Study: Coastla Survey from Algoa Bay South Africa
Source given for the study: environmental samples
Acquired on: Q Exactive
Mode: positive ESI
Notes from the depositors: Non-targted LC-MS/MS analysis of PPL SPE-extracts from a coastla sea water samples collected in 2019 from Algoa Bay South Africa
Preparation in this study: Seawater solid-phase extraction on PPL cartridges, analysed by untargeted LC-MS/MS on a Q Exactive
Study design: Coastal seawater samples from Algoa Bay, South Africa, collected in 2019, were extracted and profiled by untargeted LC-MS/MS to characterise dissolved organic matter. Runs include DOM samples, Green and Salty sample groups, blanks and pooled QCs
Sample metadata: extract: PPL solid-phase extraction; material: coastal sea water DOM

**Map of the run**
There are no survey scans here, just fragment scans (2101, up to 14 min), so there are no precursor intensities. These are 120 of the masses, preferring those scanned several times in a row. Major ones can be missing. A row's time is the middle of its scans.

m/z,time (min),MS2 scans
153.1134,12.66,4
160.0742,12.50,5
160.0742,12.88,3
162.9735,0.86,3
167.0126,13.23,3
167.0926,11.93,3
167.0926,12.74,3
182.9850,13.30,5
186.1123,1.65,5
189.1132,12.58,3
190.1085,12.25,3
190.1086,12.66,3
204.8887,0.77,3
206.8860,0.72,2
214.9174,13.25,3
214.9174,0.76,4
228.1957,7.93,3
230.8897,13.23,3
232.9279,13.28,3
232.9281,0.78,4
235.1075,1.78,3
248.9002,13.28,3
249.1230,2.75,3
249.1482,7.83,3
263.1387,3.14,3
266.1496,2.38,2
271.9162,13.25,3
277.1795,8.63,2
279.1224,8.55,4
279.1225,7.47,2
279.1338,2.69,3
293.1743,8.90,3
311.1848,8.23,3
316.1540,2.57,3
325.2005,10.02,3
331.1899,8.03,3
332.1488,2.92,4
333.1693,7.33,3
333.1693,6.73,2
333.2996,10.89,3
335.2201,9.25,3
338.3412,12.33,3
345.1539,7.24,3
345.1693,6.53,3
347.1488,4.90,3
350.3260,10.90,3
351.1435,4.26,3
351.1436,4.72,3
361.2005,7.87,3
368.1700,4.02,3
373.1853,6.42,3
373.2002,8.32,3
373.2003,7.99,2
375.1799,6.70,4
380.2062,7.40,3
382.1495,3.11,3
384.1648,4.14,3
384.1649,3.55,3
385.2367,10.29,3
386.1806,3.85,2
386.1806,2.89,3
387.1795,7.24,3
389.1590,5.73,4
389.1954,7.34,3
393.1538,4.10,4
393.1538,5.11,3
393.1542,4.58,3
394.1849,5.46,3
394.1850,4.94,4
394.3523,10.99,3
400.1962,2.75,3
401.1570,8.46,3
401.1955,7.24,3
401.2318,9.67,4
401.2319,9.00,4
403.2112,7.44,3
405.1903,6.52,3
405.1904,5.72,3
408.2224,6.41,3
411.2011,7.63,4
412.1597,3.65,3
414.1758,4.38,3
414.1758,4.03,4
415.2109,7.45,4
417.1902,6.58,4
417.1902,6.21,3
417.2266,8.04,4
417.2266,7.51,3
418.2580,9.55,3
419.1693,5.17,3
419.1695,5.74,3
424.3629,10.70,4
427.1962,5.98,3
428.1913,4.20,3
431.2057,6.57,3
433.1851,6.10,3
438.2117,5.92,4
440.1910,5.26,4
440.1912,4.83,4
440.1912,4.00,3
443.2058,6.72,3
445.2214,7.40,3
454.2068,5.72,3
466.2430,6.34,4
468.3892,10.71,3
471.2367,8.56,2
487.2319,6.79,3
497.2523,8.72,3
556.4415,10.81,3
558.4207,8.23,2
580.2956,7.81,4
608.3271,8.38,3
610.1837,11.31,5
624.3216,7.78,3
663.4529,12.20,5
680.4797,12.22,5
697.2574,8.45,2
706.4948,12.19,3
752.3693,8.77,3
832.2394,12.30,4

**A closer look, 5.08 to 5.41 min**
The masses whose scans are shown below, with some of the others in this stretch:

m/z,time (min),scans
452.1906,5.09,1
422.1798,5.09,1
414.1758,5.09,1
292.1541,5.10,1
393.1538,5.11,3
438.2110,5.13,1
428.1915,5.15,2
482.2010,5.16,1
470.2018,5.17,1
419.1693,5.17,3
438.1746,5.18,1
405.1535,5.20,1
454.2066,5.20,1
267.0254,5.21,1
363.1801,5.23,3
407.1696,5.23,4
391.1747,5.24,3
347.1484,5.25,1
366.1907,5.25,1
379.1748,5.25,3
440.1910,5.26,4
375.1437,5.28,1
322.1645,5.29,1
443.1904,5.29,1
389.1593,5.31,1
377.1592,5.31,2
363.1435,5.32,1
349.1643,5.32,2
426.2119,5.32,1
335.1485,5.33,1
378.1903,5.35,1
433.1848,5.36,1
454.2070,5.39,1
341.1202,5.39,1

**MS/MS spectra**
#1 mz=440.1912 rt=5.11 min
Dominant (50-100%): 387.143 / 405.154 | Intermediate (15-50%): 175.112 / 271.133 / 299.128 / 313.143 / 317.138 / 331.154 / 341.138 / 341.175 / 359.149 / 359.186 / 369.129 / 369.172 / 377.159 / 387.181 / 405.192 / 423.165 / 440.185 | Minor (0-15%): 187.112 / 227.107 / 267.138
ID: Ion C21H30NO9+, likely [M+NH4]+ of C21H26O9; structure open.
Assigned peaks: 423.165 C21H27O9+ (loss of NH3); 405.154 C21H25O8+ (loss of H2O + NH3); 377.159 C20H25O7+ (loss of CH5NO2); 359.149 C20H23O6+; 341.138 C20H21O5+; 331.154 C19H23O5+ (loss of C2H7NO4); 317.138 C18H21O5+ (loss of C3H9NO4); 313.143 C19H21O4+; 299.128 C18H19O4+; 271.133 C17H19O3+ (loss of C4H11NO6); 267.138 C18H19O2+; 227.107 C15H15O2+; 187.112 C13H15O+; 175.112 C12H15O+

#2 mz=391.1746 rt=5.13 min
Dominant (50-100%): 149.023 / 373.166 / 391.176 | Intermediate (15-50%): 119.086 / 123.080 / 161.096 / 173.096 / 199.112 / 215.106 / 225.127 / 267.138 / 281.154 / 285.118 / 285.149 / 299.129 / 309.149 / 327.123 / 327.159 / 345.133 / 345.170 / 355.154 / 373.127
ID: Composition C21H27O7+; not identified further.
Assigned peaks: 391.176 C21H27O7+ (precursor); 373.166 C21H25O6+ (loss of H2O); 355.154 C21H23O5+ (loss of 2 H2O); 345.170 C20H25O5+ (loss of CH2O2); 345.133 C19H21O6+ (loss of C2H6O); 327.159 C20H23O4+ (loss of CH2O2 + H2O); 327.123 C19H19O5+; 309.149 C20H21O3+; 299.129 C18H19O4+ (loss of C3H8O3); 285.149 C18H21O3+ (loss of C3H6O4); 281.154 C19H21O2+ (loss of C2H6O5); 267.138 C18H19O2+ (loss of C3H8O5); 225.127 C16H17O+ (loss of C5H10O6); 215.106 C14H15O2+ (loss of C7H12O5); 199.112 C14H15O+ (loss of C7H12O6); 173.096 C12H13O+; 161.096 C11H13O+; 149.023 C8H5O3+; 123.080 C8H11O+; 119.086 C9H11+

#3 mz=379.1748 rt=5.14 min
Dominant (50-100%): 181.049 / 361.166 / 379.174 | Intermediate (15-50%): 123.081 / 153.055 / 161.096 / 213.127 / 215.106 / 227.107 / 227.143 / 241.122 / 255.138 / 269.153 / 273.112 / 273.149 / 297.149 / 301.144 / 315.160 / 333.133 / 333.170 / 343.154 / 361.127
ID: Composition C20H27O7+; not identified further.
Assigned peaks: 379.174 C20H27O7+ (precursor); 361.166 C20H25O6+ (loss of H2O); 343.154 C20H23O5+ (loss of 2 H2O); 333.170 C19H25O5+ (loss of CH2O2); 333.133 C18H21O6+ (loss of C2H6O); 315.160 C19H23O4+ (loss of CH2O2 + H2O); 301.144 C18H21O4+ (loss of C2H6O3); 297.149 C19H21O3+; 273.149 C17H21O3+ (loss of C3H6O4); 273.112 C16H17O4+ (loss of C4H10O3); 255.138 C17H19O2+ (loss of C3H8O5); 241.122 C16H17O2+ (loss of C4H10O5); 227.143 C16H19O+ (loss of C4H8O6); 227.107 C15H15O2+ (loss of C5H12O5); 215.106 C14H15O2+ (loss of C6H12O5); 213.127 C15H17O+ (loss of C5H10O6); 181.049 C9H9O4+ (loss of C11H18O3); 161.096 C11H13O+; 153.055 C8H9O3+; 123.081 C8H11O+

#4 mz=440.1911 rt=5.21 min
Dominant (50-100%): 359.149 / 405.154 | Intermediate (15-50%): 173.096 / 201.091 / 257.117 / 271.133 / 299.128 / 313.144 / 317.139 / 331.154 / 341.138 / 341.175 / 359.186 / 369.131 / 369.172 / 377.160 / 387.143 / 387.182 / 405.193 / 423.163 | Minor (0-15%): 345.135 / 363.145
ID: Ion C21H30NO9+, likely [M+NH4]+ of C21H26O9; structure open.
Assigned peaks: 405.154 C21H25O8+ (loss of H2O + NH3); 387.143 C21H23O7+ (loss of 2 H2O + NH3); 377.160 C20H25O7+ (loss of CH5NO2); 363.145 C19H23O7+ (loss of C2H7NO2); 359.149 C20H23O6+; 345.135 C19H21O6+; 341.138 C20H21O5+; 331.154 C19H23O5+ (loss of C2H7NO4); 317.139 C18H21O5+ (loss of C3H9NO4); 313.144 C19H21O4+; 299.128 C18H19O4+; 271.133 C17H19O3+ (loss of C4H11NO6); 257.117 C16H17O3+ (loss of C5H13NO6); 201.091 C13H13O2+; 173.096 C12H13O+

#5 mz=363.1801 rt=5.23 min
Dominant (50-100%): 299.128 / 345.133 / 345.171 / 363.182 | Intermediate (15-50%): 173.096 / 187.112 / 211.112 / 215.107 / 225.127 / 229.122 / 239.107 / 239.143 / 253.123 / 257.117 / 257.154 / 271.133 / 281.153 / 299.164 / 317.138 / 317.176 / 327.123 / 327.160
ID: Ion C20H27O6+, likely [M+H]+ of C20H26O6; structure open.
Assigned peaks: 363.182 C20H27O6+ (precursor); 345.171 C20H25O5+ (loss of H2O); 327.160 C20H23O4+ (loss of 2 H2O); 317.176 C19H25O4+ (loss of CH2O2); 317.138 C18H21O5+ (loss of C2H6O); 299.164 C19H23O3+ (loss of CH2O2 + H2O); 299.128 C18H19O4+; 281.153 C19H21O2+; 271.133 C17H19O3+ (loss of C3H8O3); 257.154 C17H21O2+ (loss of C3H6O4); 257.117 C16H17O3+ (loss of C4H10O3); 253.123 C17H17O2+; 239.143 C17H19O+ (loss of C3H8O5); 229.122 C15H17O2+ (loss of C5H10O4); 225.127 C16H17O+ (loss of C4H10O5); 215.107 C14H15O2+ (loss of C6H12O4); 211.112 C15H15O+ (loss of C5H12O5); 187.112 C13H15O+ (loss of C7H12O5); 173.096 C12H13O+ (loss of C8H14O5)

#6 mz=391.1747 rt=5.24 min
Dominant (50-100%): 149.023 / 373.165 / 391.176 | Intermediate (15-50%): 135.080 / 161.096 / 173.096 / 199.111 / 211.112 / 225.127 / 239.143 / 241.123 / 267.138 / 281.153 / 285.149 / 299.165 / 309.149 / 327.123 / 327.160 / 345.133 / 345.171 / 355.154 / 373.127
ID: Composition C21H27O7+; not identified further.
Assigned peaks: 391.176 C21H27O7+ (precursor); 373.165 C21H25O6+ (loss of H2O); 355.154 C21H23O5+ (loss of 2 H2O); 345.171 C20H25O5+ (loss of CH2O2); 345.133 C19H21O6+ (loss of C2H6O); 327.160 C20H23O4+ (loss of CH2O2 + H2O); 327.123 C19H19O5+; 309.149 C20H21O3+; 299.165 C19H23O3+ (loss of C2H4O4); 285.149 C18H21O3+ (loss of C3H6O4); 281.153 C19H21O2+ (loss of C2H6O5); 267.138 C18H19O2+ (loss of C3H8O5); 241.123 C16H17O2+ (loss of C5H10O5); 239.143 C17H19O+ (loss of C4H8O6); 225.127 C16H17O+ (loss of C5H10O6); 211.112 C15H15O+ (loss of C6H12O6); 199.111 C14H15O+ (loss of C7H12O6); 173.096 C12H13O+; 161.096 C11H13O+; 149.023 C8H5O3+; 135.080 C9H11O+

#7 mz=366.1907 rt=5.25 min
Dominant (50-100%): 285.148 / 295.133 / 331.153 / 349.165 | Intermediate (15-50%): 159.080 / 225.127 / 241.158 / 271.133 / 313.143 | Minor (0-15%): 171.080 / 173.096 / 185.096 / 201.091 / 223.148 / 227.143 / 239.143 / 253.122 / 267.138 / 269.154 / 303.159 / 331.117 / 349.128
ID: Ion C19H28NO6+, likely [M+NH4]+ of C19H24O6; structure open.
Possible structures for C19H24O6 [M+NH4]+ (probability): 10% C=C(C)C1CC=C2C(=O)OC(CC3(C)CC(=O)C(CC(=O)C1)O3)C2O; 8% Abyssomicin I, CC1CCC(=O)C2=C3OC4(C)C(C)CC3(OC2=O)C(C=CC1O)C4O; 82% something else
Assigned peaks: 349.165 C19H25O6+ (loss of NH3); 313.143 C19H21O4+ (loss of 2 H2O + NH3); 303.159 C18H23O4+ (loss of CH5NO2); 295.133 C19H19O3+; 285.148 C18H21O3+; 271.133 C17H19O3+; 269.154 C18H21O2+; 267.138 C18H19O2+; 253.122 C17H17O2+; 241.158 C17H21O+ (loss of C2H7NO5); 239.143 C17H19O+; 227.143 C16H19O+ (loss of C3H9NO5); 225.127 C16H17O+; 223.148 C17H19+; 201.091 C13H13O2+ (loss of C6H15NO4); 185.096 C13H13O+ (loss of C6H15NO5); 173.096 C12H13O+ (loss of C7H15NO5); 171.080 C12H11O+ (loss of C7H17NO5); 159.080 C11H11O+

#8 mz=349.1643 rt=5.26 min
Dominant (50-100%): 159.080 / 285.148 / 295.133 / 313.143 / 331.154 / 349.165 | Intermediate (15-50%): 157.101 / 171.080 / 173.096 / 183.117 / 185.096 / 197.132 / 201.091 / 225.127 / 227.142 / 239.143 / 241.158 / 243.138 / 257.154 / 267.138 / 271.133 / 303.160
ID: Ion C19H25O6+, likely [M+H]+ of C19H24O6; structure open.
Assigned peaks: 349.165 C19H25O6+ (precursor); 331.154 C19H23O5+ (loss of H2O); 313.143 C19H21O4+ (loss of 2 H2O); 303.160 C18H23O4+ (loss of CH2O2); 295.133 C19H19O3+ (loss of 3 H2O); 285.148 C18H21O3+ (loss of CH2O2 + H2O); 271.133 C17H19O3+ (loss of C2H6O3); 267.138 C18H19O2+; 257.154 C17H21O2+ (loss of C2H4O4); 243.138 C16H19O2+ (loss of C3H6O4); 241.158 C17H21O+ (loss of C2H4O5); 239.143 C17H19O+ (loss of C2H6O5); 227.142 C16H19O+ (loss of C3H6O5); 225.127 C16H17O+ (loss of C3H8O5); 201.091 C13H13O2+ (loss of C6H12O4); 197.132 C15H17+ (loss of C4H8O6); 185.096 C13H13O+ (loss of C6H12O5); 183.117 C14H15+ (loss of C5H10O6); 173.096 C12H13O+ (loss of C7H12O5); 171.080 C12H11O+ (loss of C7H14O5); 159.080 C11H11O+ (loss of C8H14O5); 157.101 C12H13+ (loss of C7H12O6)

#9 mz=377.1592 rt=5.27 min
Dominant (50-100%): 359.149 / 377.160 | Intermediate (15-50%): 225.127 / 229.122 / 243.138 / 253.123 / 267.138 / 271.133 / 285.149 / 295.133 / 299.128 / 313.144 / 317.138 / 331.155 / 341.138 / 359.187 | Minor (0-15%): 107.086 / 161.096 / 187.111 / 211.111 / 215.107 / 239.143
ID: Composition C20H25O7+; not identified further.
Assigned peaks: 377.160 C20H25O7+ (precursor); 359.149 C20H23O6+ (loss of H2O); 341.138 C20H21O5+ (loss of 2 H2O); 331.155 C19H23O5+ (loss of CH2O2); 317.138 C18H21O5+ (loss of C2H4O2); 313.144 C19H21O4+ (loss of CH2O2 + H2O); 299.128 C18H19O4+ (loss of C2H6O3); 295.133 C19H19O3+; 285.149 C18H21O3+ (loss of C2H4O4); 271.133 C17H19O3+ (loss of C3H6O4); 267.138 C18H19O2+ (loss of C2H6O5); 253.123 C17H17O2+ (loss of C3H8O5); 243.138 C16H19O2+ (loss of C4H6O5); 239.143 C17H19O+ (loss of C3H6O6); 229.122 C15H17O2+ (loss of C5H8O5); 225.127 C16H17O+ (loss of C4H8O6); 215.107 C14H15O2+ (loss of C6H10O5); 211.111 C15H15O+ (loss of C5H10O6); 187.111 C13H15O+ (loss of C7H10O6); 161.096 C11H13O+; 107.086 C8H11+

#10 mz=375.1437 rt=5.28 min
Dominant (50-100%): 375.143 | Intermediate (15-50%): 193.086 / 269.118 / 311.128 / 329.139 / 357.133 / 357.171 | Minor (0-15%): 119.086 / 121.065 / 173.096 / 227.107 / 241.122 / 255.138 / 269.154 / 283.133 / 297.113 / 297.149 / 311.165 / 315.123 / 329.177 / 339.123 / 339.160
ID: Composition C20H23O7+; not identified further. This scan alone may not settle the call.
Assigned peaks: 375.143 C20H23O7+ (precursor); 357.133 C20H21O6+ (loss of H2O); 339.123 C20H19O5+ (loss of 2 H2O); 329.139 C19H21O5+ (loss of CH2O2); 315.123 C18H19O5+ (loss of C2H4O2); 311.128 C19H19O4+ (loss of CH2O2 + H2O); 297.149 C19H21O3+ (loss of CH2O4); 297.113 C18H17O4+ (loss of C2H6O3); 283.133 C18H19O3+ (loss of C2H4O4); 269.154 C18H21O2+ (loss of C2H2O5); 269.118 C17H17O3+ (loss of C3H6O4); 255.138 C17H19O2+ (loss of C3H4O5); 241.122 C16H17O2+ (loss of C4H6O5); 227.107 C15H15O2+ (loss of C5H8O5); 193.086 C11H13O3+ (loss of C9H10O4); 173.096 C12H13O+; 121.065 C8H9O+; 119.086 C9H11+

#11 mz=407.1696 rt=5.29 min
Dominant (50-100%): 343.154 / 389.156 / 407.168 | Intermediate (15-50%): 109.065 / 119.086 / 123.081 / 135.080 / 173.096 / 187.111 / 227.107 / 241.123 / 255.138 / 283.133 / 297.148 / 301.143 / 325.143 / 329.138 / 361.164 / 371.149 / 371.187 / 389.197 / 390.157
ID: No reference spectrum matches. Formula: undetermined. Losses from the precursor: 2 H2O to 371.149, CH2O2 to 361.164, CH2O2 + H2O to 343.154, C6H12O6 to 227.107. Fragments with one fitting formula: 135.080 C9H11O+, 123.081 C8H11O+, 119.086 C9H11+, 109.065 C7H9O+.

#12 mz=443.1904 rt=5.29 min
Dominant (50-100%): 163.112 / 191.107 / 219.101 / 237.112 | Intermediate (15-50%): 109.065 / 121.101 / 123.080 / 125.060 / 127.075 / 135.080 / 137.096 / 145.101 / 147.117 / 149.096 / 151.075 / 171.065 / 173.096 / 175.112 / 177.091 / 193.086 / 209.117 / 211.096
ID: Ion C21H31O10+, likely [M+H]+ of C21H30O10; structure open.
Assigned peaks: 237.112 C13H17O4+; 219.101 C13H15O3+; 209.117 C12H17O3+; 193.086 C11H13O3+; 191.107 C12H15O2+; 177.091 C11H13O2+; 175.112 C12H15O+; 173.096 C12H13O+; 171.065 C8H11O4+; 163.112 C11H15O+; 151.075 C9H11O2+; 149.096 C10H13O+; 147.117 C11H15+; 145.101 C11H13+; 137.096 C9H13O+; 135.080 C9H11O+; 127.075 C7H11O2+; 125.060 C7H9O2+; 123.080 C8H11O+; 121.101 C9H13+; 109.065 C7H9O+

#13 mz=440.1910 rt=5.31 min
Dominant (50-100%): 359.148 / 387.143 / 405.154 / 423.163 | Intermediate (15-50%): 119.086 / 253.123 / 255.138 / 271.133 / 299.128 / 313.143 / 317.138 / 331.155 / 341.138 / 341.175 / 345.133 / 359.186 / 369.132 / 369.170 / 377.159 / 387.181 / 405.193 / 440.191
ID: Ion C21H30NO9+, likely [M+NH4]+ of C21H26O9; structure open.
Assigned peaks: 440.191 C21H30NO9+ (precursor); 405.154 C21H25O8+ (loss of H2O + NH3); 377.159 C20H25O7+ (loss of CH5NO2); 345.133 C19H21O6+; 341.138 C20H21O5+; 331.155 C19H23O5+ (loss of C2H7NO4); 313.143 C19H21O4+; 299.128 C18H19O4+; 271.133 C17H19O3+ (loss of C4H11NO6); 255.138 C17H19O2+ (loss of C4H11NO7); 119.086 C9H11+

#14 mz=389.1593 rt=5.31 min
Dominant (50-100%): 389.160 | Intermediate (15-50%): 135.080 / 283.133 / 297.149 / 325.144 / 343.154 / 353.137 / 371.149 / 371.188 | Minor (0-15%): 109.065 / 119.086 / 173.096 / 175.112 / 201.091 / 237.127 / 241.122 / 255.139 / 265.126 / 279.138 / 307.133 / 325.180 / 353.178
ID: Composition C21H25O7+; not identified further.
Assigned peaks: 389.160 C21H25O7+ (precursor); 371.149 C21H23O6+ (loss of H2O); 343.154 C20H23O5+ (loss of CH2O2); 325.144 C20H21O4+ (loss of CH2O2 + H2O); 307.133 C20H19O3+; 297.149 C19H21O3+ (loss of C2H4O4); 283.133 C18H19O3+ (loss of C3H6O4); 279.138 C19H19O2+ (loss of C2H6O5); 255.139 C17H19O2+ (loss of C4H6O5); 241.122 C16H17O2+ (loss of C5H8O5); 237.127 C17H17O+ (loss of C4H8O6); 201.091 C13H13O2+ (loss of C8H12O5); 175.112 C12H15O+; 173.096 C12H13O+; 135.080 C9H11O+; 119.086 C9H11+; 109.065 C7H9O+

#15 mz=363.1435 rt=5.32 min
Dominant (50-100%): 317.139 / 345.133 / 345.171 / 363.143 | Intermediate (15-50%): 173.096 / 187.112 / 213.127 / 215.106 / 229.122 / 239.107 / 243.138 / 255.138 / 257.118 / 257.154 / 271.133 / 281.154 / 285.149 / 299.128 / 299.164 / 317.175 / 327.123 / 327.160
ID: Ion C19H23O7+, likely [M+H]+ of C19H22O7; structure open.
Assigned peaks: 363.143 C19H23O7+ (precursor); 345.133 C19H21O6+ (loss of H2O); 327.123 C19H19O5+ (loss of 2 H2O); 317.139 C18H21O5+ (loss of CH2O2); 299.128 C18H19O4+ (loss of CH2O2 + H2O); 285.149 C18H21O3+ (loss of CH2O4); 271.133 C17H19O3+ (loss of C2H4O4); 257.154 C17H21O2+ (loss of C2H2O5); 257.118 C16H17O3+ (loss of C3H6O4); 255.138 C17H19O2+ (loss of C2H4O5); 243.138 C16H19O2+ (loss of C3H4O5); 239.107 C16H15O2+ (loss of C3H8O5); 229.122 C15H17O2+ (loss of C4H6O5); 215.106 C14H15O2+ (loss of C5H8O5); 213.127 C15H17O+ (loss of C4H6O6); 187.112 C13H15O+ (loss of C6H8O6); 173.096 C12H13O+ (loss of C7H10O6)

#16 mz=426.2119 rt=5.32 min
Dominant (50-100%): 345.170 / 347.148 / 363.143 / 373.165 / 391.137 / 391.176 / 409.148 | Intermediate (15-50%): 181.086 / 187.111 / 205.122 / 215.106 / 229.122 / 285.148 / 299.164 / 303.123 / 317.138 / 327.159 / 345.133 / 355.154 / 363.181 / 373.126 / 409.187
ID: Ion C21H32NO8+, likely [M+NH4]+ of C21H28O8; structure open. Likely class: Prenol lipids.
Assigned peaks: 409.187 C21H29O8+ (loss of NH3); 391.176 C21H27O7+ (loss of H2O + NH3); 373.165 C21H25O6+ (loss of 2 H2O + NH3); 363.181 C20H27O6+ (loss of CH5NO2); 355.154 C21H23O5+; 345.170 C20H25O5+; 327.159 C20H23O4+; 317.138 C18H21O5+; 299.164 C19H23O3+; 285.148 C18H21O3+; 229.122 C15H17O2+ (loss of C6H15NO6); 215.106 C14H15O2+; 205.122 C13H17O2+; 187.111 C13H15O+; 181.086 C10H13O3+

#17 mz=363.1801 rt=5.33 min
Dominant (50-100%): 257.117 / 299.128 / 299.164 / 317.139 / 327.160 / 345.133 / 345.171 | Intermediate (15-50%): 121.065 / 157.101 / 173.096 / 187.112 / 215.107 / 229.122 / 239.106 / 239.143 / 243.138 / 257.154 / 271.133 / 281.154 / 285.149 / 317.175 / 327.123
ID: Composition C20H27O6+; not identified further.
Assigned peaks: 345.171 C20H25O5+ (loss of H2O); 327.160 C20H23O4+ (loss of 2 H2O); 317.175 C19H25O4+ (loss of CH2O2); 317.139 C18H21O5+ (loss of C2H6O); 299.164 C19H23O3+ (loss of CH2O2 + H2O); 299.128 C18H19O4+; 285.149 C18H21O3+ (loss of C2H6O3); 281.154 C19H21O2+; 271.133 C17H19O3+ (loss of C3H8O3); 257.154 C17H21O2+ (loss of C3H6O4); 257.117 C16H17O3+ (loss of C4H10O3); 243.138 C16H19O2+ (loss of C4H8O4); 239.143 C17H19O+ (loss of C3H8O5); 229.122 C15H17O2+ (loss of C5H10O4); 215.107 C14H15O2+ (loss of C6H12O4); 187.112 C13H15O+ (loss of C7H12O5); 173.096 C12H13O+ (loss of C8H14O5); 157.101 C12H13+; 121.065 C8H9O+

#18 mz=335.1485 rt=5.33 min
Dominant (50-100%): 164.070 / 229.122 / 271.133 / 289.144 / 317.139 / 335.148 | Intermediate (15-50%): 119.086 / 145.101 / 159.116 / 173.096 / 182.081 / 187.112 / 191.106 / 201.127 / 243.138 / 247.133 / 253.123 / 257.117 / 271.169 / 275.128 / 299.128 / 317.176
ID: Composition C18H23O6+; not identified further.
Assigned peaks: 335.148 C18H23O6+ (precursor); 317.139 C18H21O5+ (loss of H2O); 299.128 C18H19O4+ (loss of 2 H2O); 289.144 C17H21O4+ (loss of CH2O2); 275.128 C16H19O4+ (loss of C2H4O2); 271.133 C17H19O3+ (loss of CH2O2 + H2O); 257.117 C16H17O3+ (loss of C2H6O3); 253.123 C17H17O2+; 247.133 C15H19O3+ (loss of C3H4O3); 243.138 C16H19O2+ (loss of C2H4O4); 229.122 C15H17O2+ (loss of C3H6O4); 201.127 C14H17O+ (loss of C4H6O5); 191.106 C12H15O2+ (loss of C6H8O4); 187.112 C13H15O+ (loss of C5H8O5); 173.096 C12H13O+ (loss of C6H10O5); 159.116 C12H15+ (loss of C6H8O6); 145.101 C11H13+ (loss of C7H10O6); 119.086 C9H11+

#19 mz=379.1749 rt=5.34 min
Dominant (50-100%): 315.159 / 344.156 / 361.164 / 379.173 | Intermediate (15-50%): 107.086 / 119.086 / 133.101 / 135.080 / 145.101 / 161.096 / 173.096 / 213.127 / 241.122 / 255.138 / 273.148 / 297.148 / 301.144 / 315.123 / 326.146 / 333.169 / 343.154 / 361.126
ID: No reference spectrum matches. Formula: undetermined. Losses from the precursor: H2O to 361.164, 2 H2O to 343.154, CH2O2 to 333.169, CH2O2 + H2O to 315.159. Fragments with one fitting formula: 173.096 C12H13O+, 145.101 C11H13+, 135.080 C9H11O+, 133.101 C10H13+, 119.086 C9H11+, 107.086 C8H11+.

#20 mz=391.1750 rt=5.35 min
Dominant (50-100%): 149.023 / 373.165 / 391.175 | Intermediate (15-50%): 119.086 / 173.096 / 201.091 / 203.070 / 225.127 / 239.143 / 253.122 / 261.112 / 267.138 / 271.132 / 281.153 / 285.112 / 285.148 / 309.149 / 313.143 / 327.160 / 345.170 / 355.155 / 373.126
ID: Best ion formula, uncertain: C21H27O7+.
Assigned peaks: 391.175 C21H27O7+ (precursor); 373.165 C21H25O6+ (loss of H2O); 355.155 C21H23O5+ (loss of 2 H2O); 345.170 C20H25O5+ (loss of CH2O2); 327.160 C20H23O4+ (loss of CH2O2 + H2O); 313.143 C19H21O4+ (loss of C2H6O3); 309.149 C20H21O3+; 285.148 C18H21O3+ (loss of C3H6O4); 285.112 C17H17O4+ (loss of C4H10O3); 281.153 C19H21O2+ (loss of C2H6O5); 271.132 C17H19O3+ (loss of C4H8O4); 267.138 C18H19O2+ (loss of C3H8O5); 253.122 C17H17O2+ (loss of C4H10O5); 239.143 C17H19O+ (loss of C4H8O6); 225.127 C16H17O+ (loss of C5H10O6); 203.070 C12H11O3+ (loss of C9H16O4); 201.091 C13H13O2+ (loss of C8H14O5); 173.096 C12H13O+; 149.023 C8H5O3+; 119.086 C9H11+

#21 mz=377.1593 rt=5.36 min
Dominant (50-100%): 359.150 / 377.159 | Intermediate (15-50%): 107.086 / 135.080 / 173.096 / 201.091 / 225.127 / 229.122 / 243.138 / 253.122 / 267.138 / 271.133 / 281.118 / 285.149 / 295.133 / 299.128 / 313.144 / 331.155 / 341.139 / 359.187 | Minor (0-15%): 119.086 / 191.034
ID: Composition C20H25O7+; not identified further.
Assigned peaks: 377.159 C20H25O7+ (precursor); 359.150 C20H23O6+ (loss of H2O); 341.139 C20H21O5+ (loss of 2 H2O); 331.155 C19H23O5+ (loss of CH2O2); 313.144 C19H21O4+ (loss of CH2O2 + H2O); 299.128 C18H19O4+ (loss of C2H6O3); 295.133 C19H19O3+; 285.149 C18H21O3+ (loss of C2H4O4); 281.118 C18H17O3+; 271.133 C17H19O3+ (loss of C3H6O4); 267.138 C18H19O2+ (loss of C2H6O5); 253.122 C17H17O2+ (loss of C3H8O5); 243.138 C16H19O2+ (loss of C4H6O5); 229.122 C15H17O2+ (loss of C5H8O5); 225.127 C16H17O+ (loss of C4H8O6); 201.091 C13H13O2+ (loss of C7H12O5); 191.034 C10H7O4+ (loss of C10H18O3); 173.096 C12H13O+; 135.080 C9H11O+; 119.086 C9H11+; 107.086 C8H11+

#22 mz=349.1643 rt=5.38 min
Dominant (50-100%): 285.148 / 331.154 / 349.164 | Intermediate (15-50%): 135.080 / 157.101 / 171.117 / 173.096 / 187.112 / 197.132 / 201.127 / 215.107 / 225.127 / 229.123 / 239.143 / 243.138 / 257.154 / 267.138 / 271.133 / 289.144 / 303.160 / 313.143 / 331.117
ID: Composition C19H25O6+; not identified further.
Assigned peaks: 349.164 C19H25O6+ (precursor); 331.154 C19H23O5+ (loss of H2O); 313.143 C19H21O4+ (loss of 2 H2O); 303.160 C18H23O4+ (loss of CH2O2); 289.144 C17H21O4+ (loss of C2H4O2); 285.148 C18H21O3+ (loss of CH2O2 + H2O); 271.133 C17H19O3+ (loss of C2H6O3); 267.138 C18H19O2+; 257.154 C17H21O2+ (loss of C2H4O4); 243.138 C16H19O2+ (loss of C3H6O4); 239.143 C17H19O+ (loss of C2H6O5); 229.123 C15H17O2+ (loss of C4H8O4); 225.127 C16H17O+ (loss of C3H8O5); 215.107 C14H15O2+ (loss of C5H10O4); 201.127 C14H17O+ (loss of C5H8O5); 197.132 C15H17+ (loss of C4H8O6); 187.112 C13H15O+ (loss of C6H10O5); 173.096 C12H13O+ (loss of C7H12O5); 171.117 C13H15+ (loss of C6H10O6); 157.101 C12H13+ (loss of C7H12O6); 135.080 C9H11O+

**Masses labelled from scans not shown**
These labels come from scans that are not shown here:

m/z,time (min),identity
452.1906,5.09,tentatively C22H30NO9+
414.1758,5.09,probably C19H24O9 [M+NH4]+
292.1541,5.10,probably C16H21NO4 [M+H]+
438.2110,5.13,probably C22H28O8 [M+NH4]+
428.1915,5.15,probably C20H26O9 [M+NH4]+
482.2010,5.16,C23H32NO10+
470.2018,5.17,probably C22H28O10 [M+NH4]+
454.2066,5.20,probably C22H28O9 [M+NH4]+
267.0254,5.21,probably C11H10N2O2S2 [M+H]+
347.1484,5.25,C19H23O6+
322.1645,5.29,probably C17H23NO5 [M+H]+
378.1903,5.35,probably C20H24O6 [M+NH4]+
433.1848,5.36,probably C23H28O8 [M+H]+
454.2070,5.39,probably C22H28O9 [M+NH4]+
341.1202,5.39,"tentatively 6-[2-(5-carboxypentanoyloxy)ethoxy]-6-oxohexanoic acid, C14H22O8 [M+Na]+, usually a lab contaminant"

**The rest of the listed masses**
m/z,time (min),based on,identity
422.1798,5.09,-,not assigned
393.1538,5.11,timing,probably [M+H-H2O]+ of the molecule that gives 428.1915 (C20H26O9)
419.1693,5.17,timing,probably [M+H-H2O]+ of the molecule that gives 454.2066 (C22H28O9)
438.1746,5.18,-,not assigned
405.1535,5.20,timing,probably [M+H-H2O]+ of the molecule that gives 440.1910 (C21H26O9)
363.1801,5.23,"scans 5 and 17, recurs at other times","probably C20H26O6 [M+H]+ (perhaps background, or a peak's tail)"
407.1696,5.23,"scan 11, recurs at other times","not assigned (perhaps background, or a peak's tail)"
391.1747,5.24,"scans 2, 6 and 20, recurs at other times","C21H27O7+ (perhaps background, or a peak's tail)"
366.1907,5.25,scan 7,probably C19H24O6 [M+NH4]+
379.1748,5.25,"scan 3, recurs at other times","C20H27O7+ (perhaps background, or a peak's tail)"
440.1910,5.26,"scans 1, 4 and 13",probably C21H26O9 [M+NH4]+
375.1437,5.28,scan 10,probably C20H23O7+
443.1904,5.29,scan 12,probably C21H30O10 [M+H]+
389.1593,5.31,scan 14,C21H25O7+
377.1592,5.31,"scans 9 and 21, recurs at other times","C20H25O7+ (perhaps background, or a peak's tail)"
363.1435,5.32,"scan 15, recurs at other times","probably C19H22O7 [M+H]+ (perhaps background, or a peak's tail)"
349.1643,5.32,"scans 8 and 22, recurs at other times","probably C19H24O6 [M+H]+ (perhaps background, or a peak's tail)"
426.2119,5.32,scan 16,probably C21H28O8 [M+NH4]+
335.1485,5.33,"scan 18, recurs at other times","C18H23O6+ (perhaps background, or a peak's tail)"

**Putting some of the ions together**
- At 5.15 min, 2 masses probably come from one molecule, C20H26O9: 428.1915 [M+NH4]+ and 393.1538 [M+H-H2O]+.
- At 5.20 min, 2 masses probably come from one molecule, C22H28O9: 454.2066 [M+NH4]+ and 419.1693 [M+H-H2O]+.
- At 5.26 min, 2 masses probably come from one molecule, C21H26O9: 440.1910 [M+NH4]+ and 405.1535 [M+H-H2O]+.